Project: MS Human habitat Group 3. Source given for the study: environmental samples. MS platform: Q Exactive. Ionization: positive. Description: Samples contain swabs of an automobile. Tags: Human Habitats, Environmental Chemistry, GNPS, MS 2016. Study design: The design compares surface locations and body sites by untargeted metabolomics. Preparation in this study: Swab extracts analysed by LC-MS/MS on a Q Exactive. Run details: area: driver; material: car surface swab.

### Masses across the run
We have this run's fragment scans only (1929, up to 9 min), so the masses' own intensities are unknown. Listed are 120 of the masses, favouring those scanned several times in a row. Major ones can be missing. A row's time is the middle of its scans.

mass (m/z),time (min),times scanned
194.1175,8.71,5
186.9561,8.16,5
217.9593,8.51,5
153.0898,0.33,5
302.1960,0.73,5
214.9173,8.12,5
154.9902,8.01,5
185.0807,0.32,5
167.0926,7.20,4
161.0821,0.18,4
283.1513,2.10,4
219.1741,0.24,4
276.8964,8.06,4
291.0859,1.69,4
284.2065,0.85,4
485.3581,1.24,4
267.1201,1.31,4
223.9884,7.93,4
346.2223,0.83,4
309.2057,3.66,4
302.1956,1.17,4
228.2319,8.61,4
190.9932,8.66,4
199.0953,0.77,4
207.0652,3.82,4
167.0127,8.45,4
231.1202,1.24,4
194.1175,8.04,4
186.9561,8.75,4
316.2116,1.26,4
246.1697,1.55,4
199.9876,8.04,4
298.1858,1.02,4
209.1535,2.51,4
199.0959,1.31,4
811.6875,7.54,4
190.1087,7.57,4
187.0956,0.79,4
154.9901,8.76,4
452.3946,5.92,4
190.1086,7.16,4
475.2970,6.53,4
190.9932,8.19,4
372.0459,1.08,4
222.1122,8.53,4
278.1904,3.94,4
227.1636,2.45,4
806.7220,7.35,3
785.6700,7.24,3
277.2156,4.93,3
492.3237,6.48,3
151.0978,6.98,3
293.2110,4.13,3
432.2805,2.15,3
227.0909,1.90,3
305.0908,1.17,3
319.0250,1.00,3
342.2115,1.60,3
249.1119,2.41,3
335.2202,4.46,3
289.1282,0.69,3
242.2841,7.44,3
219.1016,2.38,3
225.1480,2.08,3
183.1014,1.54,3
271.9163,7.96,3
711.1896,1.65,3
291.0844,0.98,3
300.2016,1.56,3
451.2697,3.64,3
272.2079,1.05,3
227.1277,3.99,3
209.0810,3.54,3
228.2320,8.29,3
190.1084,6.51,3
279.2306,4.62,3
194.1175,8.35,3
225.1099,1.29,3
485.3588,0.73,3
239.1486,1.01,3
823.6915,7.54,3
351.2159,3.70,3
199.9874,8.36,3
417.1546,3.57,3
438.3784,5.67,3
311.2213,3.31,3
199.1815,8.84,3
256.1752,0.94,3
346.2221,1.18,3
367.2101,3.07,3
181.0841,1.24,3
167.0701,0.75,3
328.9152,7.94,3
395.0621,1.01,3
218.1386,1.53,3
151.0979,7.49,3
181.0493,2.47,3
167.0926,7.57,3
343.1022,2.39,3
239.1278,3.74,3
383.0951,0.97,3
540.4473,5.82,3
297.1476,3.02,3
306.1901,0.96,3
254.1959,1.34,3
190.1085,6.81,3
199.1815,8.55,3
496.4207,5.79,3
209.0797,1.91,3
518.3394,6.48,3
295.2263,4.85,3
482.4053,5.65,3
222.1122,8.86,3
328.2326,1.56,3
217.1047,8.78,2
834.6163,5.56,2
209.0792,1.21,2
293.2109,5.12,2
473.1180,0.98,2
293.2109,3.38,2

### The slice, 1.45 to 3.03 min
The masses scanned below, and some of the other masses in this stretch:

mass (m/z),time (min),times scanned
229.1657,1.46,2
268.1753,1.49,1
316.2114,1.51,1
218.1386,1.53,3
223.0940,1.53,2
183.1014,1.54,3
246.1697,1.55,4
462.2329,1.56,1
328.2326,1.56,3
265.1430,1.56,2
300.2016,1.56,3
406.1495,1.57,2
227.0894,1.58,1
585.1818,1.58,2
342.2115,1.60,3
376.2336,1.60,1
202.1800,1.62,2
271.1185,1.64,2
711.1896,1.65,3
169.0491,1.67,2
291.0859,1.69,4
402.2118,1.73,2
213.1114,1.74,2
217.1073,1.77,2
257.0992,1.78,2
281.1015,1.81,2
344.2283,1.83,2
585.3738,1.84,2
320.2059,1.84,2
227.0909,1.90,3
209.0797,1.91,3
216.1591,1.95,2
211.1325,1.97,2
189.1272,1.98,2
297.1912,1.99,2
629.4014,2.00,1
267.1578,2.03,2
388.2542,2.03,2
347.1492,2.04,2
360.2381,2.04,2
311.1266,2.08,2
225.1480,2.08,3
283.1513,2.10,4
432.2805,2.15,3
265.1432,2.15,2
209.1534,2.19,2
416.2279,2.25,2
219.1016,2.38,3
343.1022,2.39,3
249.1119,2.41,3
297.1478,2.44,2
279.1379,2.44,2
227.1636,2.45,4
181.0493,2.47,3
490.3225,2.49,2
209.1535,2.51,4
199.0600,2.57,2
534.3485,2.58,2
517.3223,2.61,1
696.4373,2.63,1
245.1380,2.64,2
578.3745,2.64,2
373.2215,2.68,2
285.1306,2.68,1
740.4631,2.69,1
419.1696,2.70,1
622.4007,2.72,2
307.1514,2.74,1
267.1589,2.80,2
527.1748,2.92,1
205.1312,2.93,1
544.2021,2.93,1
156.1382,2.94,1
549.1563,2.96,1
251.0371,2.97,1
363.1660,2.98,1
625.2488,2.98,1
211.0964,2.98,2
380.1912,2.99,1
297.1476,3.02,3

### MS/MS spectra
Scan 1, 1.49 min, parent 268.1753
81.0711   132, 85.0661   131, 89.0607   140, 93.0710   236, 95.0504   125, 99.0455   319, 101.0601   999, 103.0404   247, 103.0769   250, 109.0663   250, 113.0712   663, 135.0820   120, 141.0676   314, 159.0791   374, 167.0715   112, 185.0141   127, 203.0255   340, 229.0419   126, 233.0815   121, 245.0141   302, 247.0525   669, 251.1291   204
Ion formula probably C11H26NO6+. A better scan would help confirm this. Much of the strong signal is not assigned to this ion.

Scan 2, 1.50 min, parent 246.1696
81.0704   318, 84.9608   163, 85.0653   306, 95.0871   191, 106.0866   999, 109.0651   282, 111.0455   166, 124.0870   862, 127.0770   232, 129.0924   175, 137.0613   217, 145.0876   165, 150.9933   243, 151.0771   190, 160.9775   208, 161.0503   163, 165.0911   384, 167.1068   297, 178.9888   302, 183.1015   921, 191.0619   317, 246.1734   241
Composition C12H24NO4+; not identified further.

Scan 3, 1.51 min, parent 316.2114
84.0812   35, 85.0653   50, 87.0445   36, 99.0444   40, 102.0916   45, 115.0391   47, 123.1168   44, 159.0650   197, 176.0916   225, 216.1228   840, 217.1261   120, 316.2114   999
Tentatively COC(=O)CCC(=O)OCCN1C(C)(C)CC(O)CC1(C)C (C16H29NO5, [M+H]+).
Possible structures for C16H29NO5 [M+H]+ (probability): COC(=O)CCC(=O)OCCN1C(C)(C)CC(O)CC1(C)C (65%); C=C(CC(=O)OC)OOCCN1C(C)(C)CC(O)CC1(C)C (6%); COC(=O)CCC(=O)OCCN1C(C)(C)CCC(O)C1(C)C (3%); other (26%)
Peaks: 84.0812: C5H10N+; 85.0653: C5H9O+; 87.0445: C4H7O2+; 99.0444: C5H7O2+; 102.0916: C5H12NO+; 115.0391: C5H7O3+; 123.1168: C9H15+; 159.0650: C7H11O4+; 176.0916: C7H14NO4+; 216.1228: C10H18NO4+; 316.2114: C16H30NO5+ (precursor)

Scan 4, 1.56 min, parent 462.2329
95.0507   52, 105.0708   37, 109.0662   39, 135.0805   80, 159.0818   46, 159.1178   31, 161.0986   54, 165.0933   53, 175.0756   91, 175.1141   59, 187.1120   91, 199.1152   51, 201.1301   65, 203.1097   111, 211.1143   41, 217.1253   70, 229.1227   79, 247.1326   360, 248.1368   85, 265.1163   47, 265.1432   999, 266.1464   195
C21H36NO10+; most likely C21H32O10 as [M+NH4]+. No structure assigned. Class: Prenol lipids. A better scan would help confirm this.
Possible structures for C21H32O10 [M+NH4]+ (probability): dihydrophaseic acid 4-O-glucoside, CC(C=CC1(O)C2(C)COC1(C)CC(OC1OC(CO)C(O)C(O)C1O)C2)=CC(=O)O (40%); CC1C2(OC3OC(CO)C(O)C(O)C3O)CC34CC(=O)OC3(CC(O)C4C)C1(C)CO2 (10%); other (50%)
Peaks: 135.0805: C9H11O+; 175.0756: C11H11O2+; 187.1120: C13H15O+; 229.1227: C15H17O2+; 247.1326: C15H19O3+; 265.1432: C15H21O4+

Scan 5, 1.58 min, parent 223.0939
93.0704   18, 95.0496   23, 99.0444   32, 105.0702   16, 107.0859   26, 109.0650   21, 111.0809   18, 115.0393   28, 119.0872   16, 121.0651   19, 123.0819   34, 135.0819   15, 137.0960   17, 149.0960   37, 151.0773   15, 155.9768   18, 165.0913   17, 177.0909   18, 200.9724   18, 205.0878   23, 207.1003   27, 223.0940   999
Ion formula probably C10H16NaO4+.

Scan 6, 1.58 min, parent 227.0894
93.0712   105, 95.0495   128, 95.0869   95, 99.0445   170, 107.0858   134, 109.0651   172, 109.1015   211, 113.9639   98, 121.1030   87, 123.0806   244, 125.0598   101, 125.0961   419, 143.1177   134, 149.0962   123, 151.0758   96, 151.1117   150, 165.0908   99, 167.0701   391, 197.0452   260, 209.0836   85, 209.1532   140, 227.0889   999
Composition C9H16NaO5+; not identified further. This ion alone may not settle the call.

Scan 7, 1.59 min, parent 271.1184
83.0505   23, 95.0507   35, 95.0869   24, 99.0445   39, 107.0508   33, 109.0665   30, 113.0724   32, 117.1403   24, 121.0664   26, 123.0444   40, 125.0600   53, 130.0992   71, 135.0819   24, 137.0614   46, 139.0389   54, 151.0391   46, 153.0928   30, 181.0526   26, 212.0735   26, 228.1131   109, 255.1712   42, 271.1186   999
Precursor loses HNCO to 228.1131, C2H8NO4P to 130.0992, C6H10O4 to 125.0600, C6H10O5 to 109.0665. By mass alone: 123.0444 C7H7O2+, 99.0445 C5H7O2+.

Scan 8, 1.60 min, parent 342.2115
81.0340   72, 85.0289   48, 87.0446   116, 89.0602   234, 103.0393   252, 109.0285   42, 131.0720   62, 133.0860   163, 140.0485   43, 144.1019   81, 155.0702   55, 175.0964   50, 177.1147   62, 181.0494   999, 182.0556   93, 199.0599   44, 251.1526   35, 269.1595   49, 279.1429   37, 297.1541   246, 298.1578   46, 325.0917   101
Ion formula probably C14H32NO8+.
Peaks: 81.0340: C5H5O+; 85.0289: C4H5O2+; 87.0446: C4H7O2+; 89.0602: C4H9O2+; 103.0393: C4H7O3+; 109.0285: C6H5O2+; 155.0702: C8H11O3+; 175.0964: C8H15O4+; 181.0494: C9H9O4+; 269.1595: C11H25O7+ (loss of C3H7NO); 297.1541: C12H25O8+ (loss of C2H7N)

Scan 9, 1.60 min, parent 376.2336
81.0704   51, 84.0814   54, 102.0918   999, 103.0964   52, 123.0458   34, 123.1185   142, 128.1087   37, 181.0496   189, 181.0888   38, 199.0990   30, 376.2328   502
By mass alone: 102.0918 C5H12NO+, 84.0814 C5H10N+, 81.0704 C6H9+. Ranked ion formulas (unconfirmed): C18H34NO7+, score 0.47.

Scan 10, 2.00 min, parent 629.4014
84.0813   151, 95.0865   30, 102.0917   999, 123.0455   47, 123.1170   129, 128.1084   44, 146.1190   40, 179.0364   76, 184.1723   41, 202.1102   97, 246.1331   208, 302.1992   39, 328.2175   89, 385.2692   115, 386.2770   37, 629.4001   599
Ion formula probably C32H57N2O10+.
Possible structures for C32H56N2O10 [M+H]+ (probability): CC1(C)CC(OC(=O)CCC(=O)OCCOC(=O)CCC(=O)OC2CC(C)(C)N(CCO)C(C)(C)C2)CC(C)(C)N1CCO (in silico) (14%); other (86%)
Peaks: 84.0813: C5H10N+; 102.0917: C5H12NO+; 123.1170: C9H15+; 246.1331: C11H20NO5+; 385.2692: C20H37N2O5+; 629.4001: C32H57N2O10+ (precursor)

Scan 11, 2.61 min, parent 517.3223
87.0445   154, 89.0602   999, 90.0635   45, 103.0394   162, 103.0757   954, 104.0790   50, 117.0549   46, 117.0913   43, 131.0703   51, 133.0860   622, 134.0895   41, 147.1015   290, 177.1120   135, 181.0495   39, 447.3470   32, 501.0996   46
Tentatively COCCOCCOCCOCCOCCOCCOCCOCCOCCOCCOCCO (C23H48O12, [M+H]+). Class: Organooxygen compounds.
Possible structures for C23H48O12 [M+H]+ (probability): COCCOCCOCCOCCOCCOCCOCCOCCOCCOCCOCCO (70%); other (30%)
Peaks: 87.0445: C4H7O2+; 89.0602: C4H9O2+; 103.0394: C4H7O3+; 103.0757: C5H11O2+; 117.0549: C5H9O3+; 117.0913: C6H13O2+; 131.0703: C6H11O3+; 147.1015: C7H15O3+; 177.1120: C8H17O4+

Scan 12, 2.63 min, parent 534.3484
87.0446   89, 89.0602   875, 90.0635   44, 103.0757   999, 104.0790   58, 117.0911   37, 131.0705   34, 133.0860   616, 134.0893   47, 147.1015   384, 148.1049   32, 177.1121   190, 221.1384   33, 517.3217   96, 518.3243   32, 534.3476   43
Elutes with scan 11, and the two masses fit one molecule, C23H48O12, as [M+H]+ there and [M+NH4]+ here. [M+NH4]+ of C23H48O12, probably COCCOCCOCCOCCOCCOCCOCCOCCOCCOCCOCCO. Class: Organooxygen compounds.
Possible structures for C23H48O12 [M+NH4]+ (probability): COCCOCCOCCOCCOCCOCCOCCOCCOCCOCCOCCO (77%); other (23%)
Peaks: 87.0446: C4H7O2+; 89.0602: C4H9O2+; 103.0757: C5H11O2+ (piece *CCOCCOC); 147.1015: C7H15O3+ (piece *CCOCCOCCOC); 177.1121: C8H17O4+; 517.3217: C23H49O12+ (loss of NH3); 534.3476: C23H52NO12+ (precursor)

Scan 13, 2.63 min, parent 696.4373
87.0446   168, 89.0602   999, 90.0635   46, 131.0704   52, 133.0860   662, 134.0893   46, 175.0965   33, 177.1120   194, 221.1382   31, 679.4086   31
[M+NH4]+ of C30H62O16, probably HO-PEG15-OH, OCCOCCOCCOCCOCCOCCOCCOCCOCCOCCOCCOCCOCCOCCOCCO. Class: Organooxygen compounds.
Possible structures for C30H62O16 [M+NH4]+ (probability): HO-PEG15-OH, OCCOCCOCCOCCOCCOCCOCCOCCOCCOCCOCCOCCOCCOCCOCCO (89%); other (11%)
Peaks: 87.0446: C4H7O2+; 89.0602: C4H9O2+ (piece *CCOCCO); 131.0704: C6H11O3+; 177.1120: C8H17O4+ (piece *CCOCCOCCOCCO)

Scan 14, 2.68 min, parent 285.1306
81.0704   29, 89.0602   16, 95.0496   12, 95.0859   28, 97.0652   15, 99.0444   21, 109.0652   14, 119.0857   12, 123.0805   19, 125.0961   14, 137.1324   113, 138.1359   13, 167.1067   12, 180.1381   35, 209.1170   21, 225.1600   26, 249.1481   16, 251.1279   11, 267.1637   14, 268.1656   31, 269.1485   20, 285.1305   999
C12H22NaO6+; most likely C12H22O6 as [M+Na]+. No structure assigned. This ion alone may not settle the call.
Peaks: 81.0704: C6H9+; 89.0602: C4H9O2+; 95.0496: C6H7O+; 95.0859: C7H11+; 97.0652: C6H9O+; 99.0444: C5H7O2+; 109.0652: C7H9O+; 119.0857: C9H11+; 123.0805: C8H11O+; 125.0961: C8H13O+; 137.1324: C10H17+; 167.1067: C10H15O2+; 209.1170: C12H17O3+; 285.1305: C12H22NaO6+ (precursor)

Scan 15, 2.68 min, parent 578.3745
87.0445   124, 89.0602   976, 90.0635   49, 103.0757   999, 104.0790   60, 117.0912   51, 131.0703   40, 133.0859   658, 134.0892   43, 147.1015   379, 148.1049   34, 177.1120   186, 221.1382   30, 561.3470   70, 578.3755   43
[M+NH4]+ of C25H52O13, probably COCCOCCOCCOCCOCCOCCOCCOCCOCCOCCOCCOCCO.
Possible structures for C25H52O13 [M+NH4]+ (probability): COCCOCCOCCOCCOCCOCCOCCOCCOCCOCCOCCOCCO (70%); other (30%)
Peaks: 87.0445: C4H7O2+; 89.0602: C4H9O2+; 103.0757: C5H11O2+ (piece *CCOCCOC); 117.0912: C6H13O2+; 147.1015: C7H15O3+ (piece *CCOCCOCCOC); 177.1120: C8H17O4+; 561.3470: C25H53O13+ (loss of NH3); 578.3755: C25H56NO13+ (precursor)

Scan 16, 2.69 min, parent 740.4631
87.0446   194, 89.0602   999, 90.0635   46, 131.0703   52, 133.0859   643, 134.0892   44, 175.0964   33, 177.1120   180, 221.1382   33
[M+NH4]+ of C32H66O17, probably HO-PEG16-OH, OCCOCCOCCOCCOCCOCCOCCOCCOCCOCCOCCOCCOCCOCCOCCOCCO.
Possible structures for C32H66O17 [M+NH4]+ (probability): HO-PEG16-OH, OCCOCCOCCOCCOCCOCCOCCOCCOCCOCCOCCOCCOCCOCCOCCOCCO (84%); other (16%)
Peaks: 87.0446: C4H7O2+; 89.0602: C4H9O2+ (piece *CCOCCO); 131.0703: C6H11O3+; 177.1120: C8H17O4+ (piece *CCOCCOCCOCCO)

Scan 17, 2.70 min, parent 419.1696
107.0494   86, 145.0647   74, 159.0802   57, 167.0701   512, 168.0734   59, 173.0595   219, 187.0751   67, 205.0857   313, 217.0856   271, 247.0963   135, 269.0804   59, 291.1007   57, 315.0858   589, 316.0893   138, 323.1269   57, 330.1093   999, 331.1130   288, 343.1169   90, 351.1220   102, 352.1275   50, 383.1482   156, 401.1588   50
[M+H]+ of C22H26O8; probably syringaresinol, COc1cc(C2OCC3C(c4cc(OC)c(O)c(OC)c4)OCC23)cc(OC)c1O or a near isomer.
Possible structures for C22H26O8 [M+H]+ (probability): syringaresinol, COc1cc(C2OCC3C(c4cc(OC)c(O)c(OC)c4)OCC23)cc(OC)c1O (44%); other (56%)
Peaks: 107.0494: C7H7O+; 145.0647: C10H9O+; 159.0802: C11H11O+; 167.0701: C9H11O3+; 173.0595: C11H9O2+; 187.0751: C12H11O2+; 205.0857: C12H13O3+; 217.0856: C13H13O3+; 247.0963: C14H15O4+; 269.0804: C16H13O4+; 291.1007: C19H15O3+; 315.0858: C17H15O6+; 323.1269: C20H19O4+; 330.1093: C18H18O6+•; 343.1169: C19H19O6+ (loss of C3H8O2); 351.1220: C21H19O5+; 383.1482: C22H23O6+ (loss of 2 H2O); 401.1588: C22H25O7+ (loss of H2O)

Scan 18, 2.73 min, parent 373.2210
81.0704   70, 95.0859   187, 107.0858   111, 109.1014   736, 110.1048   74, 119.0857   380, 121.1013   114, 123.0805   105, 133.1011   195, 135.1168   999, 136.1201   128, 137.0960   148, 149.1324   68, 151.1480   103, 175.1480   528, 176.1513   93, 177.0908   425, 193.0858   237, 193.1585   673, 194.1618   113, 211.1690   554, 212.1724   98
C19H33O7+; most likely C19H32O7 as [M+H]+. No structure assigned. Class: Fatty Acyls.
Possible structures for C19H32O7 [M+H]+ (probability): CC1=CC(=O)CC(C)(C)C1CCC(C)OC1OC(CO)C(O)C(O)C1O (12%); other (88%)
Peaks: 81.0704: C6H9+; 95.0859: C7H11+; 107.0858: C8H11+; 109.1014: C8H13+; 119.0857: C9H11+; 121.1013: C9H13+; 123.0805: C8H11O+; 135.1168: C10H15+; 137.0960: C9H13O+; 149.1324: C11H17+; 151.1480: C11H19+; 175.1480: C13H19+; 177.0908: C11H13O2+; 193.0858: C11H13O3+; 193.1585: C13H21O+; 211.1690: C13H23O2+

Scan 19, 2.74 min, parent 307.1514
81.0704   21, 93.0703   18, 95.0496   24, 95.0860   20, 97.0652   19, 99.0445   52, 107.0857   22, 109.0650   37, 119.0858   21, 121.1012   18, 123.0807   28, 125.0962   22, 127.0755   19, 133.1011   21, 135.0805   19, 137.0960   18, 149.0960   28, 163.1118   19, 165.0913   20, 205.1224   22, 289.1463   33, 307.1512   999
C15H24NaO5+; most likely C15H24O5 as [M+Na]+. No structure assigned.
Peaks: 81.0704: C6H9+; 93.0703: C7H9+; 95.0496: C6H7O+; 95.0860: C7H11+; 97.0652: C6H9O+; 99.0445: C5H7O2+; 107.0857: C8H11+; 109.0650: C7H9O+; 119.0858: C9H11+; 121.1012: C9H13+; 123.0807: C8H11O+; 125.0962: C8H13O+; 127.0755: C7H11O2+; 135.0805: C9H11O+; 137.0960: C9H13O+; 149.0960: C10H13O+; 163.1118: C11H15O+; 165.0913: C10H13O2+; 205.1224: C13H17O2+; 307.1512: C15H24NaO5+ (precursor)

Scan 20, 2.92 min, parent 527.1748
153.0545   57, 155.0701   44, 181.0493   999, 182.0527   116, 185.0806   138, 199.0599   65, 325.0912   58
[M+H]+ of C24H30O13; a weak lead is COc1cc(C(=O)OCC2OC(Oc3cc(OC)c(OC)c(OC)c3)C(O)C(O)C2O)cc(OC)c1O or something close to it.
Possible structures for C24H30O13 [M+H]+ (probability): COc1cc(C(=O)OCC2OC(Oc3cc(OC)c(OC)c(OC)c3)C(O)C(O)C2O)cc(OC)c1O (12%); COc1cc(OC)c(OC2OC(COC(=O)c3cc(OC)c(O)c(OC)c3)C(O)C(O)C2O)c(OC)c1 (in silico) (4%); other (84%)
Peaks: 153.0545: C8H9O3+; 155.0701: C8H11O3+; 181.0493: C9H9O4+; 185.0806: C9H13O4+; 199.0599: C9H11O5+; 325.0912: C15H17O8+

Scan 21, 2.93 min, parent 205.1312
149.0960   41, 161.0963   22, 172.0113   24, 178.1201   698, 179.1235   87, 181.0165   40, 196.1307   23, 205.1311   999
Ion formula probably C10H18N2NaO+.
Peaks: 149.0960: C10H13O+; 178.1201: C9H17NNaO+ (loss of HCN); 205.1311: C10H18N2NaO+ (precursor)

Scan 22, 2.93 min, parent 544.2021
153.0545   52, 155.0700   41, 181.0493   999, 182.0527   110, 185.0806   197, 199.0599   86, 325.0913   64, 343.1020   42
Elutes with scan 20, and together they fit one molecule, C24H30O13, as [M+H]+ there and [M+NH4]+ here. [M+NH4]+ of C24H30O13; a weak lead is COc1cc(C(=O)OCC2OC(Oc3cc(OC)c(OC)c(OC)c3)C(O)C(O)C2O)cc(OC)c1O or something close to it.
Possible structures for C24H30O13 [M+NH4]+ (probability): COc1cc(C(=O)OCC2OC(Oc3cc(OC)c(OC)c(OC)c3)C(O)C(O)C2O)cc(OC)c1O (38%); other (62%)
Peaks: 153.0545: C8H9O3+; 155.0700: C8H11O3+; 181.0493: C9H9O4+; 185.0806: C9H13O4+; 199.0599: C9H11O5+; 325.0913: C15H17O8+; 343.1020: C15H19O9+

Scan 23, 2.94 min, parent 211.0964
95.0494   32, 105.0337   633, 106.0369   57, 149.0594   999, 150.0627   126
[M+H]+ of C11H14O4, probably 2-(2-Hydroxyethoxy)ethyl benzoate, O=C(OCCOCCO)c1ccccc1. Class: Benzene and substituted derivatives.
Possible structures for C11H14O4 [M+H]+ (probability): 2-(2-Hydroxyethoxy)ethyl benzoate, O=C(OCCOCCO)c1ccccc1 (76%); other (24%)
Peaks: 105.0337: C7H5O+ benzoyl; 149.0594: C9H9O2+ (piece *CCOC(=O)c1ccccc1)

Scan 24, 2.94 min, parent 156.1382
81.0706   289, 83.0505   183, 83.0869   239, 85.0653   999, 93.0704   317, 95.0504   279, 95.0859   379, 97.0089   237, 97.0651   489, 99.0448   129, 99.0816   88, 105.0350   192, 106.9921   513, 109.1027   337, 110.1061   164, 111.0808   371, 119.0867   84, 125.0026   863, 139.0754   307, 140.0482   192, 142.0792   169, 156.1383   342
Composition C9H18NO+; not identified further.

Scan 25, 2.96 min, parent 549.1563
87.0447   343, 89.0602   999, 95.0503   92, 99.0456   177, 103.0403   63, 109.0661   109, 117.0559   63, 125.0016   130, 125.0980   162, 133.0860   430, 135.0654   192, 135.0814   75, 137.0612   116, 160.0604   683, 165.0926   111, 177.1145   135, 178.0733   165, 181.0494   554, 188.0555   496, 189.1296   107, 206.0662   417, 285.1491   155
Elutes with scan 20, and together they fit one molecule, C24H30O13, as [M+H]+ there and [M+Na]+ here. That would make the ion C24H30NaO13+.

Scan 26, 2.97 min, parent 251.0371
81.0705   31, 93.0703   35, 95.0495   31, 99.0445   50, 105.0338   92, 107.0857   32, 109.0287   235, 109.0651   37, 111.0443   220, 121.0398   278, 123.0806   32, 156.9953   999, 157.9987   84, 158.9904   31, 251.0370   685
[M+H]+ of C12H10O4S; probably Bisphenol S, O=S(=O)(c1ccc(O)cc1)c1ccc(O)cc1 or a near isomer. Class: Benzene and substituted derivatives.
Possible structures for C12H10O4S [M+H]+ (probability): Bisphenol S, O=S(=O)(c1ccc(O)cc1)c1ccc(O)cc1 (50%); other (50%)
Peaks: 99.0445: C5H7O2+; 105.0338: C7H5O+; 109.0287: C6H5O2+; 111.0443: C6H7O2+; 156.9953: C6H5O3S+ (loss of C6H6O); 251.0370: C12H11O4S+ (precursor)

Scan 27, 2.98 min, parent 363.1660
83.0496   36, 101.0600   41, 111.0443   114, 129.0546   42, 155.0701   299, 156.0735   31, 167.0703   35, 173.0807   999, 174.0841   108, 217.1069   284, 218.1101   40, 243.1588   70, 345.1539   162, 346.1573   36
Tentatively O=C(O)CCCCC(=O)OCCOCCOC(=O)CCCCC(=O)O (C16H26O9, [M+H]+). Class: Carboxylic acids and derivatives.
Possible structures for C16H26O9 [M+H]+ (probability): O=C(O)CCCCC(=O)OCCOCCOC(=O)CCCCC(=O)O (56%); other (44%)
Peaks: 101.0600: C5H9O2+; 111.0443: C6H7O2+; 129.0546: C6H9O3+; 155.0701: C8H11O3+; 173.0807: C8H13O4+; 217.1069: C10H17O5+; 243.1588: C13H23O4+; 345.1539: C16H25O8+ (loss of H2O)

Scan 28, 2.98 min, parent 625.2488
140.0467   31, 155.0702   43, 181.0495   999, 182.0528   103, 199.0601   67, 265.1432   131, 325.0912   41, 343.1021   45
[M+H]+ of C30H40O14; a weak lead is COc1cc(C(=O)OCC2OC(OC3CC4(C)COC(C)(C3)C4(O)C=CC(C)=CC(=O)O)C(O)C(O)C2O)cc(OC)c1O or something close to it. Class: Tannins.
Peaks: 155.0702: C8H11O3+; 181.0495: C9H9O4+; 199.0601: C9H11O5+; 265.1432: C15H21O4+; 325.0912: C15H17O8+; 343.1021: C15H19O9+

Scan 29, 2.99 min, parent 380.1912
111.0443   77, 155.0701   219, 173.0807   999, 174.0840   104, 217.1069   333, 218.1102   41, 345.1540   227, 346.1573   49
Comes out with scan 27, and together they fit one molecule, C16H26O9, as [M+H]+ there and [M+NH4]+ here. [M+NH4]+ of C16H26O9, probably O=C(O)CCCCC(=O)OCCOCCOC(=O)CCCCC(=O)O.
Possible structures for C16H26O9 [M+NH4]+ (probability): O=C(O)CCCCC(=O)OCCOCCOC(=O)CCCCC(=O)O (79%); other (21%)
Peaks: 111.0443: C6H7O2+; 155.0701: C8H11O3+; 173.0807: C8H13O4+ (piece *CCOC(=O)CCCCC(=O)O); 217.1069: C10H17O5+ (piece *CCOCCOC(=O)CCCCC(=O)O); 345.1540: C16H25O8+ (loss of H2O + NH3)

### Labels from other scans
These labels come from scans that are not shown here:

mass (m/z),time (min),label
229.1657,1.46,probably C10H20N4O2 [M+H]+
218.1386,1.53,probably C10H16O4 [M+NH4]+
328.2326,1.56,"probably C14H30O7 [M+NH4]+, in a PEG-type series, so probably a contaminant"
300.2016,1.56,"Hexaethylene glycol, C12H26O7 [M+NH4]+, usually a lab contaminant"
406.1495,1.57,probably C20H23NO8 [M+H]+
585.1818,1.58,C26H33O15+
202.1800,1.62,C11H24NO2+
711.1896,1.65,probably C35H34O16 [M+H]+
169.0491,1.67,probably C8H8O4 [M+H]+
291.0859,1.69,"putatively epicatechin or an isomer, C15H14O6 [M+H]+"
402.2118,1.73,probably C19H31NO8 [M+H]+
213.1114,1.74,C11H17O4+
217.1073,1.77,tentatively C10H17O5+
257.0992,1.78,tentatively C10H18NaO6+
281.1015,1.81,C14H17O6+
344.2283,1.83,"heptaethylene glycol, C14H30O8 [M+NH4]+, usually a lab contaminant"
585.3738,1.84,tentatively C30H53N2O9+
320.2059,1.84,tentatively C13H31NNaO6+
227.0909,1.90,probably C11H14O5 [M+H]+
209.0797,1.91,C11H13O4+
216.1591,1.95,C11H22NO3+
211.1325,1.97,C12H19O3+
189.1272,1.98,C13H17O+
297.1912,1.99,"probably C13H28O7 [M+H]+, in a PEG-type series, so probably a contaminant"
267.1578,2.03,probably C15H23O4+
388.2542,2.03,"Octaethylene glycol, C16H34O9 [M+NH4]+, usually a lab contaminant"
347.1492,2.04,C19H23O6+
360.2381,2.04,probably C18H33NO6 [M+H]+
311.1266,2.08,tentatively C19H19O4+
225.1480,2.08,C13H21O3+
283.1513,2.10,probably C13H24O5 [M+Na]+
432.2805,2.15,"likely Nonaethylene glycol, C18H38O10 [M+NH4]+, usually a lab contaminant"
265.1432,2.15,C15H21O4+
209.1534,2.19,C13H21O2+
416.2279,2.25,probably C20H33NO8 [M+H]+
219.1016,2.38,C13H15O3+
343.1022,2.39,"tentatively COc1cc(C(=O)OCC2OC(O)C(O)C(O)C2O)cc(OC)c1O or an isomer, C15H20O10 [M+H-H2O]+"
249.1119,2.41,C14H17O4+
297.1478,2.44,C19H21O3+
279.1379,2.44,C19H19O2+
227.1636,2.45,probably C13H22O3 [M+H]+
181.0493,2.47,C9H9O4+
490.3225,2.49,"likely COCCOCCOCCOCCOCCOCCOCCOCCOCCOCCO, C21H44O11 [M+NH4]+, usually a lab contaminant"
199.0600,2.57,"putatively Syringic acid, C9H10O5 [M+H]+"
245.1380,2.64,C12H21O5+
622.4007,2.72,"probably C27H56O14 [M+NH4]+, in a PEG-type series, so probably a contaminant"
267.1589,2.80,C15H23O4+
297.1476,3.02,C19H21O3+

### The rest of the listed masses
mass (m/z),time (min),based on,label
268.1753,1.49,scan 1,tentatively C11H26NO6+ (the spectrum may be mixed)
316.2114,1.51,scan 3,"tentatively COC(=O)CCC(=O)OCCN1C(C)(C)CC(O)CC1(C)C, C16H29NO5 [M+H]+, usually a lab contaminant"
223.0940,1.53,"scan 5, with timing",probably [M+Na]+ of the molecule that gives 218.1386 (C10H16O4)
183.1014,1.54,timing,probably [M+H-H2O]+ of the molecule that gives 218.1386 (C10H16O4)
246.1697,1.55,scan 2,probably C12H24NO4+
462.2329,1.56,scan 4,probably C21H32O10 [M+NH4]+
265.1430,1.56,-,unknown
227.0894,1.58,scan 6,probably C9H16NaO5+
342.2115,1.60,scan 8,tentatively C14H32NO8+
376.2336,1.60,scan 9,unknown
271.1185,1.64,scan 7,unknown
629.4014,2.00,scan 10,tentatively C32H57N2O10+
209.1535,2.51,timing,probably [M+H-H2O]+ of the molecule that gives 227.1636 (C13H22O3)
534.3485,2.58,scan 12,"likely COCCOCCOCCOCCOCCOCCOCCOCCOCCOCCOCCO, C23H48O12 [M+NH4]+, usually a lab contaminant"
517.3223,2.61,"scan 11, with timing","probably [M+H]+ of the molecule that gives 534.3485 (likely COCCOCCOCCOCCOCCOCCOCCOCCOCCOCCOCCO), usually a lab contaminant"
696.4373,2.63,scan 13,"likely HO-PEG15-OH, C30H62O16 [M+NH4]+, usually a lab contaminant"
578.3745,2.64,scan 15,"likely COCCOCCOCCOCCOCCOCCOCCOCCOCCOCCOCCOCCO, C25H52O13 [M+NH4]+, usually a lab contaminant"
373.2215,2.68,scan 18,probably C19H32O7 [M+H]+
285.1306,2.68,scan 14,probably C12H22O6 [M+Na]+
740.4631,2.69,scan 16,"likely HO-PEG16-OH, C32H66O17 [M+NH4]+, usually a lab contaminant"
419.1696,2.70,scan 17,"likely syringaresinol or an isomer, C22H26O8 [M+H]+"
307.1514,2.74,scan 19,probably C15H24O5 [M+Na]+
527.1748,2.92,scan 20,"tentatively COc1cc(C(=O)OCC2OC(Oc3cc(OC)c(OC)c(OC)c3)C(O)C(O)C2O)cc(OC)c1O or an isomer, C24H30O13 [M+H]+"
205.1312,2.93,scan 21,tentatively C10H18N2NaO+
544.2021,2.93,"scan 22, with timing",probably [M+NH4]+ of the molecule that gives 527.1748 (C24H30O13)
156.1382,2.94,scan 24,probably C9H18NO+
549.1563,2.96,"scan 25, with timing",probably [M+Na]+ of the molecule that gives 527.1748 (C24H30O13)
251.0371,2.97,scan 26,"likely Bisphenol S or an isomer, C12H10O4S [M+H]+, usually a lab contaminant"
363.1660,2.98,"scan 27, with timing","probably [M+H]+ of the molecule that gives 380.1912 (likely O=C(O)CCCCC(=O)OCCOCCOC(=O)CCCCC(=O)O), usually a lab contaminant"
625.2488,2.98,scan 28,"tentatively COc1cc(C(=O)OCC2OC(OC3CC4(C)COC(C)(C3)C4(O)C=CC(C)=CC(=O)O)C(O)C(O)C2O)cc(OC)c1O or an isomer, C30H40O14 [M+H]+"
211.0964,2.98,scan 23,"likely 2-(2-Hydroxyethoxy)ethyl benzoate, C11H14O4 [M+H]+, usually a lab contaminant"
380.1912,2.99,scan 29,"likely O=C(O)CCCCC(=O)OCCOCCOC(=O)CCCCC(=O)O, C16H26O9 [M+NH4]+, usually a lab contaminant"

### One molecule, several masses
- At 1.53 min, 3 masses probably come from one molecule, C10H16O4: 218.1386 [M+NH4]+, 223.0940 [M+Na]+ and 183.1014 [M+H-H2O]+.
- At 2.45 min, 2 masses probably come from one molecule, C13H22O3: 227.1636 [M+H]+ and 209.1535 [M+H-H2O]+.
- At 2.58 min, 2 masses probably come from one molecule, likely COCCOCCOCCOCCOCCOCCOCCOCCOCCOCCOCCO (C23H48O12), usually a lab contaminant: 534.3485 [M+NH4]+ and 517.3223 [M+H]+.
- At 2.92 min, 3 masses probably come from one molecule, tentatively COc1cc(C(=O)OCC2OC(Oc3cc(OC)c(OC)c(OC)c3)C(O)C(O)C2O)cc(OC)c1O or an isomer (C24H30O13): 527.1748 [M+H]+, 549.1563 [M+Na]+ and 544.2021 [M+NH4]+.
- At 2.99 min, 2 masses probably come from one molecule, likely O=C(O)CCCCC(=O)OCCOCCOC(=O)CCCCC(=O)O (C16H26O9), usually a lab contaminant: 380.1912 [M+NH4]+ and 363.1660 [M+H]+.